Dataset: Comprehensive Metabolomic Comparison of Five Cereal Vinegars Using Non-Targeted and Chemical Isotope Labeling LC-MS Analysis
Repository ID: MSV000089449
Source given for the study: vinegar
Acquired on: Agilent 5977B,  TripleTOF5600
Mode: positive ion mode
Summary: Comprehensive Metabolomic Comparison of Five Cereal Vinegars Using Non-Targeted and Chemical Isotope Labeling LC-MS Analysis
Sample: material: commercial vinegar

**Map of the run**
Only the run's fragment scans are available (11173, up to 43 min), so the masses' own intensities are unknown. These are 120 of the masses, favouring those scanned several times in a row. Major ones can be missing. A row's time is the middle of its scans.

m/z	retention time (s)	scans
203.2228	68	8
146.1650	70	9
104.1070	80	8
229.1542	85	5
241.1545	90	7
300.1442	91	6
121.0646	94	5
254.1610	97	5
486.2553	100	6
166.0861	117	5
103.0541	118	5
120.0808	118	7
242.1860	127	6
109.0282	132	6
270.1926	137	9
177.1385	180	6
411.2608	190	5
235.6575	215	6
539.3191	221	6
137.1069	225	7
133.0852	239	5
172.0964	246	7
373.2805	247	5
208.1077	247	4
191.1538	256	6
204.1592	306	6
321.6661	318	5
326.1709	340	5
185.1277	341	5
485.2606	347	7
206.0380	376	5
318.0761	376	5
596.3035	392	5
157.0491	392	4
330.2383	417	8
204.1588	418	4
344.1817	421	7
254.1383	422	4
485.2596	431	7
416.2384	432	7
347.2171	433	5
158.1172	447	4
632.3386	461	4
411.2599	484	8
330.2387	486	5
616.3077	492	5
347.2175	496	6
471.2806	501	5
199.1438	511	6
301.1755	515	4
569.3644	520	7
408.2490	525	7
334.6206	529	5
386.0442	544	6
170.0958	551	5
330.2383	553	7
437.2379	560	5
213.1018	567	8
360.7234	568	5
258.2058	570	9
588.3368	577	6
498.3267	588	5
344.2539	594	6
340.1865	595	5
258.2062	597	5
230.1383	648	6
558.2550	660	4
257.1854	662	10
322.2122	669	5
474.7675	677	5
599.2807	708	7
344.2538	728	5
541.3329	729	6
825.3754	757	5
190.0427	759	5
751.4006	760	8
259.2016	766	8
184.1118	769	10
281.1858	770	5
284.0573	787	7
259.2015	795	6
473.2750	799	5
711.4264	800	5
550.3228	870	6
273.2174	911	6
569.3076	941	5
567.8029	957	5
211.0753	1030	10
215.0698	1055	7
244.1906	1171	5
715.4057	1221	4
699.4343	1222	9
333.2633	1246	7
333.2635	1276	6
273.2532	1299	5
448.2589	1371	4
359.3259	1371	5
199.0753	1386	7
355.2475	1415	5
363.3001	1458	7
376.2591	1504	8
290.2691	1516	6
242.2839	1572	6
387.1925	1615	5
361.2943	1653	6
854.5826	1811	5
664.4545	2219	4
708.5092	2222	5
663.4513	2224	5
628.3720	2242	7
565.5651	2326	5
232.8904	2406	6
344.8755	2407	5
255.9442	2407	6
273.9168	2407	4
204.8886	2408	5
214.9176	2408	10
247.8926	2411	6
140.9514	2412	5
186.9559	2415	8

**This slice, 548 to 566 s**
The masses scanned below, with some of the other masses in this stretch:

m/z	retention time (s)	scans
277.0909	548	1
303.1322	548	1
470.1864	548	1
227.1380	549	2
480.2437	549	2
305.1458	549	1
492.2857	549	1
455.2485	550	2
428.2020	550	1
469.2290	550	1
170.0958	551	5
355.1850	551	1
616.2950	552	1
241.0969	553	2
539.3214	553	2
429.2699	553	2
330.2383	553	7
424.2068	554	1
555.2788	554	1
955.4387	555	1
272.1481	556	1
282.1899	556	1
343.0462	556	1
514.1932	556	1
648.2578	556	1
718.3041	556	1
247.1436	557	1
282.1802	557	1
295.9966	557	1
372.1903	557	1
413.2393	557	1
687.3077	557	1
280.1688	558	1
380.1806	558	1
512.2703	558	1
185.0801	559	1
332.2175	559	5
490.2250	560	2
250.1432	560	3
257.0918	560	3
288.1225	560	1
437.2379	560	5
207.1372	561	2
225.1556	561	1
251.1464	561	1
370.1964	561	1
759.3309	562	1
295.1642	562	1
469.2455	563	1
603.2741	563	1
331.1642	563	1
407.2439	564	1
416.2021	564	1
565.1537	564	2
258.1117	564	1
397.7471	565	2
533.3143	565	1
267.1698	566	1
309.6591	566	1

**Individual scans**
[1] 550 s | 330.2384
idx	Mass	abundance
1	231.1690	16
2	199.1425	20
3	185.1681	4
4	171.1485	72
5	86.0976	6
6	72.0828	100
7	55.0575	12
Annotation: Tentative composition C16H32N3O4+. The call may need more than this one scan. Some main peaks are unassigned, so the spectrum may be mixed.

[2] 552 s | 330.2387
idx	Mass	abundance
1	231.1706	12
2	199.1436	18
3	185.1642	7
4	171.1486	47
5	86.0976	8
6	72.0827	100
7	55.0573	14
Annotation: Ion formula C16H32N3O4+; adduct and structure open. Some main peaks are unassigned, so the spectrum may be mixed.

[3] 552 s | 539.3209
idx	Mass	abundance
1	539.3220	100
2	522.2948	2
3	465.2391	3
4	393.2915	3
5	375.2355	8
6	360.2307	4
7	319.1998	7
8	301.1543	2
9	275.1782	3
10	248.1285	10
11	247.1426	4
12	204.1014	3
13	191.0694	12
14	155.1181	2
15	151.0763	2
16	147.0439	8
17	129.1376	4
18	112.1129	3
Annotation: Ion C30H43N4O5+, likely [M+H]+ of C30H42N4O5; structure open. (p = 0.95).
Assigned peaks:
112.1129 C7H14N+
147.0439 C9H7O2+
151.0763 C9H11O2+
155.1181 C8H15N2O+
204.1014 C12H14NO2+
248.1285 C14H18NO3+
275.1782 C21H23+
301.1543 C17H21N2O3+
393.2915 C26H37N2O+
465.2391 C27H33N2O5+ loss of C3H10N2
522.2948 C30H40N3O5+ loss of NH3
539.3220 C30H43N4O5+ (precursor)
Possible structures for C30H42N4O5 [M+H]+ (probability):
COc1ccc(C=CC(=O)N2CCCCNCCCNC(c3ccc(O)cc3)CC(=O)NCCC2)cc1OC (in silico) 0.13
not listed 0.87

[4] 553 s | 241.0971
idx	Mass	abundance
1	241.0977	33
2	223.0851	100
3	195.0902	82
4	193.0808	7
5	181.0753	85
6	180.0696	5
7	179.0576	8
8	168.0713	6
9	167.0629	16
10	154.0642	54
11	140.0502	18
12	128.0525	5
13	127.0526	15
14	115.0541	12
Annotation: [M+H]+ of 3-(9H-pyrido(3,4-b)indol-1-yl)propanoic acid (C14H12N2O2); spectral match. C(CC(=O)O)c1nccc2c1[nH]c1ccccc12. Compound class: Harmala alkaloids.
Assigned peaks:
115.0541 C9H7+
140.0502 C10H6N+
154.0642 C11H8N+ loss of C3H5NO2
181.0753 C12H9N2+ loss of C2H4O2
241.0977 C14H13N2O2+ (precursor)

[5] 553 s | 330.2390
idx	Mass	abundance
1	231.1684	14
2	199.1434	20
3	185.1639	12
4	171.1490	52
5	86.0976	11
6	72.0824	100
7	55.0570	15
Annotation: Ion formula C16H32N3O4+; adduct and structure open. Some main peaks are unassigned, so the spectrum may be mixed.

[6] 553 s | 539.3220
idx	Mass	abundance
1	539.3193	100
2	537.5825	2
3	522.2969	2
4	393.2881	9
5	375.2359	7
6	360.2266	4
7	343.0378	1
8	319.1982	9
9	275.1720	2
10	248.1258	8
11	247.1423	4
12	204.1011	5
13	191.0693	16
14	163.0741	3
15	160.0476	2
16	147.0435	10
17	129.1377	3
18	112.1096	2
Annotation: Ion C30H43N4O5+, likely [M+H]+ of C30H42N4O5; structure open. A better scan would help confirm this. (p = 0.92).
Assigned peaks:
129.1377 C7H17N2+
147.0435 C9H7O2+
163.0741 C8H9N3O+•
248.1258 C9H18N3O5+
275.1720 C11H23N4O4+
319.1982 C13H27N4O5+
360.2266 C20H30N3O3+
522.2969 C30H40N3O5+ loss of NH3
539.3193 C30H43N4O5+ (precursor)
Possible structures for C30H42N4O5 [M+H]+ (probability):
COc1ccc(C=CC(=O)N2CCCCNCCCNC(c3ccc(O)cc3)CC(=O)NCCC2)cc1OC (in silico) 0.12
not listed 0.88

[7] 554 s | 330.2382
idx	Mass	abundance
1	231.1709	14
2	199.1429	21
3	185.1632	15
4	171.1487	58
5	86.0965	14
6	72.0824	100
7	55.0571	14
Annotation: Ion formula C16H32N3O4+; adduct and structure open.

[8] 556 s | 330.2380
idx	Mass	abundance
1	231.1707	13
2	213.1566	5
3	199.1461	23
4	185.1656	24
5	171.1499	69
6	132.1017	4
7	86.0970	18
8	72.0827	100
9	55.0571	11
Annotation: Ion formula C16H32N3O4+; adduct and structure open.

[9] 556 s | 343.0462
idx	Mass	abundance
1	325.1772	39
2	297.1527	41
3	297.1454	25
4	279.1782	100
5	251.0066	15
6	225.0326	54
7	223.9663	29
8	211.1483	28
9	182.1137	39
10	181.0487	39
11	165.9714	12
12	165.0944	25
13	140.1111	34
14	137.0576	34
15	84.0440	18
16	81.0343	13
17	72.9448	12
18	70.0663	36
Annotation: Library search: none. Formula: undetermined. By mass alone: 84.0440 C4H6NO+, 81.0343 C5H5O+, 70.0663 C4H8N+. Possible markers: 84.0440 (glutamate or glutamine fragment), 70.0663 (proline immonium).

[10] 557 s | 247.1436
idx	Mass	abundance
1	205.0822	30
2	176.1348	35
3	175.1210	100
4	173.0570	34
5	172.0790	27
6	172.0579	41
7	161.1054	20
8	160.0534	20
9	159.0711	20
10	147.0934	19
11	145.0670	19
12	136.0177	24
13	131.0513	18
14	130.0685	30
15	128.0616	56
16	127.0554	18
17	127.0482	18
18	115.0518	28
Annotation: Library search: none. Formula: undetermined. By mass alone: 127.0554 C10H7+.

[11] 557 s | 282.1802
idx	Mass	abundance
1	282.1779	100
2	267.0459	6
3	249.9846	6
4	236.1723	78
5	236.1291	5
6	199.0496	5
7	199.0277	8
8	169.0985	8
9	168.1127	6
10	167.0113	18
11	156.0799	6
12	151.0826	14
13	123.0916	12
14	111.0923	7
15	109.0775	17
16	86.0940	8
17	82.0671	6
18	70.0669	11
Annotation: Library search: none. Formula: undetermined. By mass alone: 123.0916 C7H11N2+, 111.0923 C6H11N2+.

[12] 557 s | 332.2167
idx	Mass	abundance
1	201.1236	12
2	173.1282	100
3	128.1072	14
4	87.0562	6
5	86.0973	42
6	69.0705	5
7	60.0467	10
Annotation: Ion C15H30N3O5+, likely [M+H]+ of C15H29N3O5; structure open. (p = 1.00). Likely class: Carboxylic acids and derivatives.
Assigned peaks:
69.0705 C5H9+
86.0973 C5H12N+
87.0562 C3H7N2O+
128.1072 C7H14NO+
173.1282 C8H17N2O2+
201.1236 C9H17N2O3+
Possible structures for C15H29N3O5 [M+H]+ (probability):
Ser-Ile-Ile, CCC(C)C(NC(=O)C(NC(=O)C(N)CO)C(C)CC)C(=O)O 0.16
Ser-Ile-Leu, CCC(C)C(NC(=O)C(N)CO)C(=O)NC(CC(C)C)C(=O)O 0.10
Ser-Leu-Leu, CC(C)CC(NC(=O)C(CC(C)C)NC(=O)C(N)CO)C(=O)O 0.04
Ser-Leu-Ile, CCC(C)C(NC(=O)C(CC(C)C)NC(=O)C(N)CO)C(=O)O 0.04
not listed 0.66

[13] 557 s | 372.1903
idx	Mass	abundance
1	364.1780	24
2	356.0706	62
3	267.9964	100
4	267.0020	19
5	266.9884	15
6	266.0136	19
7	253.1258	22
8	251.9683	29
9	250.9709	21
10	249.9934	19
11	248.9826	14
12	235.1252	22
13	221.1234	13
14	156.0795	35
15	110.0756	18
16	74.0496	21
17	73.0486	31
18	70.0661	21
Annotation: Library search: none. Formula: undetermined. By mass alone: 70.0661 C4H8N+. Possible markers: 70.0661 (proline immonium).

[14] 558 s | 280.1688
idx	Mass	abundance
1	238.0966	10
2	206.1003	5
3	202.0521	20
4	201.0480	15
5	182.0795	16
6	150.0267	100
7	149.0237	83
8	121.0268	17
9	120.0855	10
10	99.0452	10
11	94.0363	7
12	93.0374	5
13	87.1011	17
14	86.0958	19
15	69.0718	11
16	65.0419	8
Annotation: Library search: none. Formula: undetermined. By mass alone: 99.0452 C5H7O2+, 86.0958 C5H12N+. Possible markers: 86.0958 (leucine or isoleucine immonium).

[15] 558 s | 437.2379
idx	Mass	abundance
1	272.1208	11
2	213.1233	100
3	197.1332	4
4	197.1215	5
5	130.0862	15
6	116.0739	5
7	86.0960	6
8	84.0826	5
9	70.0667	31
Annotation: Ion C21H33N4O6+, likely [M+H]+ of C21H32N4O6; structure open. (p = 0.94). Likely class: Polypeptides.
Assigned peaks:
86.0960 C5H12N+
130.0862 C6H12NO2+
197.1332 C15H17+
213.1233 C10H17N2O3+
Possible structures for C21H32N4O6 [M+H]+ (probability):
CCC(C)C(NC(=O)C1CCC(=O)N1)C(=O)N1CCCC1C(=O)N1CCCC1C(=O)O (in silico) 0.07
CC(C)CC(NC(=O)C1CCC(=O)N1)C(=O)N1CCCC1C(=O)N1CCCC1C(=O)O (in silico) 0.04
not listed 0.89

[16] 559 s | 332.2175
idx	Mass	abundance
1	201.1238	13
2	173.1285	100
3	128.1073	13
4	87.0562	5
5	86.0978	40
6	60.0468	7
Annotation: Ion C15H30N3O5+, likely [M+H]+ of C15H29N3O5; structure open. (p = 1.00). Likely class: Carboxylic acids and derivatives.
Assigned peaks:
87.0562 C3H7N2O+
128.1073 C7H14NO+
173.1285 C8H17N2O2+
201.1238 C9H17N2O3+
Possible structures for C15H29N3O5 [M+H]+ (probability):
Ser-Ile-Ile, CCC(C)C(NC(=O)C(NC(=O)C(N)CO)C(C)CC)C(=O)O 0.16
Ser-Ile-Leu, CCC(C)C(NC(=O)C(N)CO)C(=O)NC(CC(C)C)C(=O)O 0.10
Ser-Leu-Leu, CC(C)CC(NC(=O)C(CC(C)C)NC(=O)C(N)CO)C(=O)O 0.04
Ser-Leu-Ile, CCC(C)C(NC(=O)C(CC(C)C)NC(=O)C(N)CO)C(=O)O 0.04
not listed 0.66

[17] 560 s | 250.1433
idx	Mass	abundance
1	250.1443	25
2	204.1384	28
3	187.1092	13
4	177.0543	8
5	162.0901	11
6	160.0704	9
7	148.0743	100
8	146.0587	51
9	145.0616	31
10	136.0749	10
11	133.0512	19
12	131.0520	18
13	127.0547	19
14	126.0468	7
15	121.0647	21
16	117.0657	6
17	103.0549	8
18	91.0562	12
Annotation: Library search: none. Formula: undetermined. Precursor loses CH2O2 to 204.1384. By mass alone: 103.0549 C8H7+.

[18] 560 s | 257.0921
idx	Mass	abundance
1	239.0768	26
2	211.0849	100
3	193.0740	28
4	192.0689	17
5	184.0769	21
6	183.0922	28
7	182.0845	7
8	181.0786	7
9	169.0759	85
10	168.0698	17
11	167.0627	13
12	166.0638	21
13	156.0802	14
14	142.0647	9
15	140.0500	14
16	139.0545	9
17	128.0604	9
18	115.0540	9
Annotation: Ion C14H13N2O3+, likely [M+H]+ of C14H12N2O3; structure open. (p = 1.00).
Assigned peaks:
115.0540 C9H7+
139.0545 C11H7+
140.0500 C10H6N+
142.0647 C10H8N+
156.0802 C11H10N+
166.0638 C9H10O3+•
169.0759 C11H9N2+ loss of C3H4O3
183.0922 C12H11N2+ loss of C2H2O3
184.0769 C12H10NO+ loss of C2H3NO2
192.0689 C13H8N2+•
193.0740 C10H11NO3+•

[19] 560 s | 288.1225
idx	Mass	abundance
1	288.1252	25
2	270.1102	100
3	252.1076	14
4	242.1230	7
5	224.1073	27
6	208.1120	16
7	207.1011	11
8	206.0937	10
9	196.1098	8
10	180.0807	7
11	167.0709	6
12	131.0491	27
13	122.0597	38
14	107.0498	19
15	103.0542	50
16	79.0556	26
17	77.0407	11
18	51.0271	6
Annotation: Ion C16H18NO4+, likely [M+H]+ of C16H17NO4; structure open. (p = 0.94).
Assigned peaks:
103.0542 C8H7+
107.0498 C7H7O+
122.0597 C7H8NO+
131.0491 C9H7O+
167.0709 C9H11O3+
180.0807 C13H10N+
207.1011 C12H15O3+ loss of C4H3NO
208.1120 C15H14N+ loss of CH4O4
224.1073 C15H14NO+ loss of CH2O2 + H2O
288.1252 C16H18NO4+ (precursor)

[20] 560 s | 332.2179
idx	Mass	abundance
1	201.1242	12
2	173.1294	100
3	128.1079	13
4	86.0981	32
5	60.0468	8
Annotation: Ion C15H30N3O5+, likely [M+H]+ of C15H29N3O5; structure open. (p = 1.00). Likely class: Carboxylic acids and derivatives.
Assigned peaks:
128.1079 C7H14NO+
173.1294 C8H17N2O2+
201.1242 C9H17N2O3+
Possible structures for C15H29N3O5 [M+H]+ (probability):
Ser-Ile-Ile, CCC(C)C(NC(=O)C(NC(=O)C(N)CO)C(C)CC)C(=O)O 0.16
Ser-Ile-Leu, CCC(C)C(NC(=O)C(N)CO)C(=O)NC(CC(C)C)C(=O)O 0.10
Ser-Leu-Leu, CC(C)CC(NC(=O)C(CC(C)C)NC(=O)C(N)CO)C(=O)O 0.04
Ser-Leu-Ile, CCC(C)C(NC(=O)C(CC(C)C)NC(=O)C(N)CO)C(=O)O 0.04
not listed 0.66

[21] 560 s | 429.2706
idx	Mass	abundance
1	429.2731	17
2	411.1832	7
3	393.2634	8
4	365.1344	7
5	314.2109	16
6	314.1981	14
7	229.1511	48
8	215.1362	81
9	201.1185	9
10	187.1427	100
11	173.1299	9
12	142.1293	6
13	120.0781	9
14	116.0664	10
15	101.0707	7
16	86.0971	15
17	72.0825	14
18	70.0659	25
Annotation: Possibly a dimer of the ion at 215.1362. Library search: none. Formula: undetermined. By mass alone: 101.0707 C4H9N2O+, 86.0971 C5H12N+, 70.0659 C4H8N+. Possible markers: 86.0971 (leucine or isoleucine immonium), 70.0659 (proline immonium).

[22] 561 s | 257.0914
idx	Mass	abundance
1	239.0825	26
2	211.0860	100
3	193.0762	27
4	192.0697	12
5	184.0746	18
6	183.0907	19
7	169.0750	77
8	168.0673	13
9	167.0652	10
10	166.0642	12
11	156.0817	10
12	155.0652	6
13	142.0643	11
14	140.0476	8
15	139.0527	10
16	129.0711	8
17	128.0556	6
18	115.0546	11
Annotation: Ion C14H13N2O3+, likely [M+H]+ of C14H12N2O3; structure open. (p = 1.00).
Assigned peaks:
115.0546 C9H7+
129.0711 C10H9+
142.0643 C10H8N+
156.0817 C11H10N+
166.0642 C12H8N+ loss of C2H5NO3
168.0673 C11H8N2+•
169.0750 C11H9N2+ loss of C3H4O3
183.0907 C12H11N2+ loss of C2H2O3
192.0697 C13H8N2+•
193.0762 C13H9N2+ loss of CH2O2 + H2O
211.0860 C13H11N2O+ loss of CH2O2
239.0825 C14H11N2O2+ loss of H2O

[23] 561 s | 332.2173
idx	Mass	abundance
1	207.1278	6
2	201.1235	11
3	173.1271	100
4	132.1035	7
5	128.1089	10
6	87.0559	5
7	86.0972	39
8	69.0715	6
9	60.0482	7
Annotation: Tentative composition C15H30N3O5+. The call may need more than this one scan.

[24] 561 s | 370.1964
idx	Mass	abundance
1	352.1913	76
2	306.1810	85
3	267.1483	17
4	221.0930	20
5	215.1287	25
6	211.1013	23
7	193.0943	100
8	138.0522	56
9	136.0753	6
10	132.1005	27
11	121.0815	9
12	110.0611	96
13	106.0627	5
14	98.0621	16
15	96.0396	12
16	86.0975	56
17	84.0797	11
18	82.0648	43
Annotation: Tentative composition C15H29N3NaO6+. This ion alone may not settle the call. (p = 0.59).
Assigned peaks:
82.0648 C5H8N+
86.0975 C5H12N+
106.0627 C5H9NNa+
110.0611 C6H8NO+
136.0753 C8H10NO+
193.0943 C8H14N2NaO2+
215.1287 C11H19O4+
267.1483 C14H21NO4+•
306.1810 C14H25N3NaO3+ loss of CH2O2 + H2O

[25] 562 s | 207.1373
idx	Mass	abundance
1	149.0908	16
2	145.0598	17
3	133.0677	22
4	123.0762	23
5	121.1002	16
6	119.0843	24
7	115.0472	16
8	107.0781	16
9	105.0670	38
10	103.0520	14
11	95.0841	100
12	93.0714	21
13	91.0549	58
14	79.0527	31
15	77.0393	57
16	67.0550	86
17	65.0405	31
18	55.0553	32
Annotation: Tentative composition C13H19O2+. The call may need more than this one scan.

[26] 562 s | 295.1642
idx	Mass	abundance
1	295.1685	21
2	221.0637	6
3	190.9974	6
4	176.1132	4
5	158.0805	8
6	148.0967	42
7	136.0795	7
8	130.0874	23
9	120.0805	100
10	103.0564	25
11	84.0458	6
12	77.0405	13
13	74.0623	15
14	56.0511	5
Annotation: Ion C15H23N2O4+, likely [M+H]+ of C15H22N2O4; structure open. (p = 0.78).
Assigned peaks:
120.0805 C8H10N+
130.0874 C6H12NO2+
148.0967 C6H14NO3+
158.0805 C7H12NO3+
295.1685 C15H23N2O4+ (precursor)
Possible structures for C15H22N2O4 [M+H]+ (probability):
CC(C)C(NC(=O)C(O)C(N)Cc1ccccc1)C(=O)O 0.17
not listed 0.83

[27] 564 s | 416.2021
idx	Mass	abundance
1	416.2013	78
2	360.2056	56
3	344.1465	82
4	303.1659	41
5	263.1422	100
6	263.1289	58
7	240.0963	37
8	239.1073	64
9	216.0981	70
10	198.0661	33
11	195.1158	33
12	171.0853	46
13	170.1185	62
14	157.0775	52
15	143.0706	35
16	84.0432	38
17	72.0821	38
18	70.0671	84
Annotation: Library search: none. Formula: undetermined. By mass alone: 170.1185 C9H16NO2+.

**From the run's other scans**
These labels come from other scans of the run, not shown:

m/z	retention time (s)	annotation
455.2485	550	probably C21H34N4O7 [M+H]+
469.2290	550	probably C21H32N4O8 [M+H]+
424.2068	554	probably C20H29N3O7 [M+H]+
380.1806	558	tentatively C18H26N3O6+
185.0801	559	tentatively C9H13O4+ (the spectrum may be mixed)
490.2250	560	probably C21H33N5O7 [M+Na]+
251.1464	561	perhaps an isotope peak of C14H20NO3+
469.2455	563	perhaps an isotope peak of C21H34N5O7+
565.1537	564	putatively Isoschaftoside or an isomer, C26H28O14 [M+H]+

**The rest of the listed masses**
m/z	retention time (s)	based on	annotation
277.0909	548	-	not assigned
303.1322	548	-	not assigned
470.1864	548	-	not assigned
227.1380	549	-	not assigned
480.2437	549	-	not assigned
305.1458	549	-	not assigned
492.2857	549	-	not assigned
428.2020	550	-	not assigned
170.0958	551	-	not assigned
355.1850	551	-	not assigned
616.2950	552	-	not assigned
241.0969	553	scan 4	putatively 3-(9H-pyrido(3,4-b)indol-1-yl)propanoic acid, C14H12N2O2 [M+H]+
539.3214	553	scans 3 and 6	probably C30H42N4O5 [M+H]+
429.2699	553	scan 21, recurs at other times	not assigned (perhaps background, or a peak's tail)
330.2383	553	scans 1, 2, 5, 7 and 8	tentatively C16H32N3O4+ (the spectrum may be mixed)
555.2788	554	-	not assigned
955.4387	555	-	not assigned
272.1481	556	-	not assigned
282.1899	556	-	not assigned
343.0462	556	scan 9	not assigned
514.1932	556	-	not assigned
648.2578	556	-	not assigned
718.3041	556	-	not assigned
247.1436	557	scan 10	not assigned
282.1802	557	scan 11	not assigned
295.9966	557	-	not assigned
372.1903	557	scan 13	not assigned
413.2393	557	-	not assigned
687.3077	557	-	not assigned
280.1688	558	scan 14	not assigned
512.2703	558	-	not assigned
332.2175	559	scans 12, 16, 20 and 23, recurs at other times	probably C15H29N3O5 [M+H]+ (perhaps background, or a peak's tail)
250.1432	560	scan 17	not assigned
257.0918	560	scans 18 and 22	probably C14H12N2O3 [M+H]+
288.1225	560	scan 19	probably C16H17NO4 [M+H]+
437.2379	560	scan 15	probably C21H32N4O6 [M+H]+
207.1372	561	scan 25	tentatively C13H19O2+
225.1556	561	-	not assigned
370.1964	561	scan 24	tentatively C15H29N3NaO6+
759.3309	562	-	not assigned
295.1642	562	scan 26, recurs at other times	probably C15H22N2O4 [M+H]+ (perhaps background, or a peak's tail)
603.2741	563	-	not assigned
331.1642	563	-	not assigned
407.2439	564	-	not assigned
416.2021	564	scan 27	not assigned
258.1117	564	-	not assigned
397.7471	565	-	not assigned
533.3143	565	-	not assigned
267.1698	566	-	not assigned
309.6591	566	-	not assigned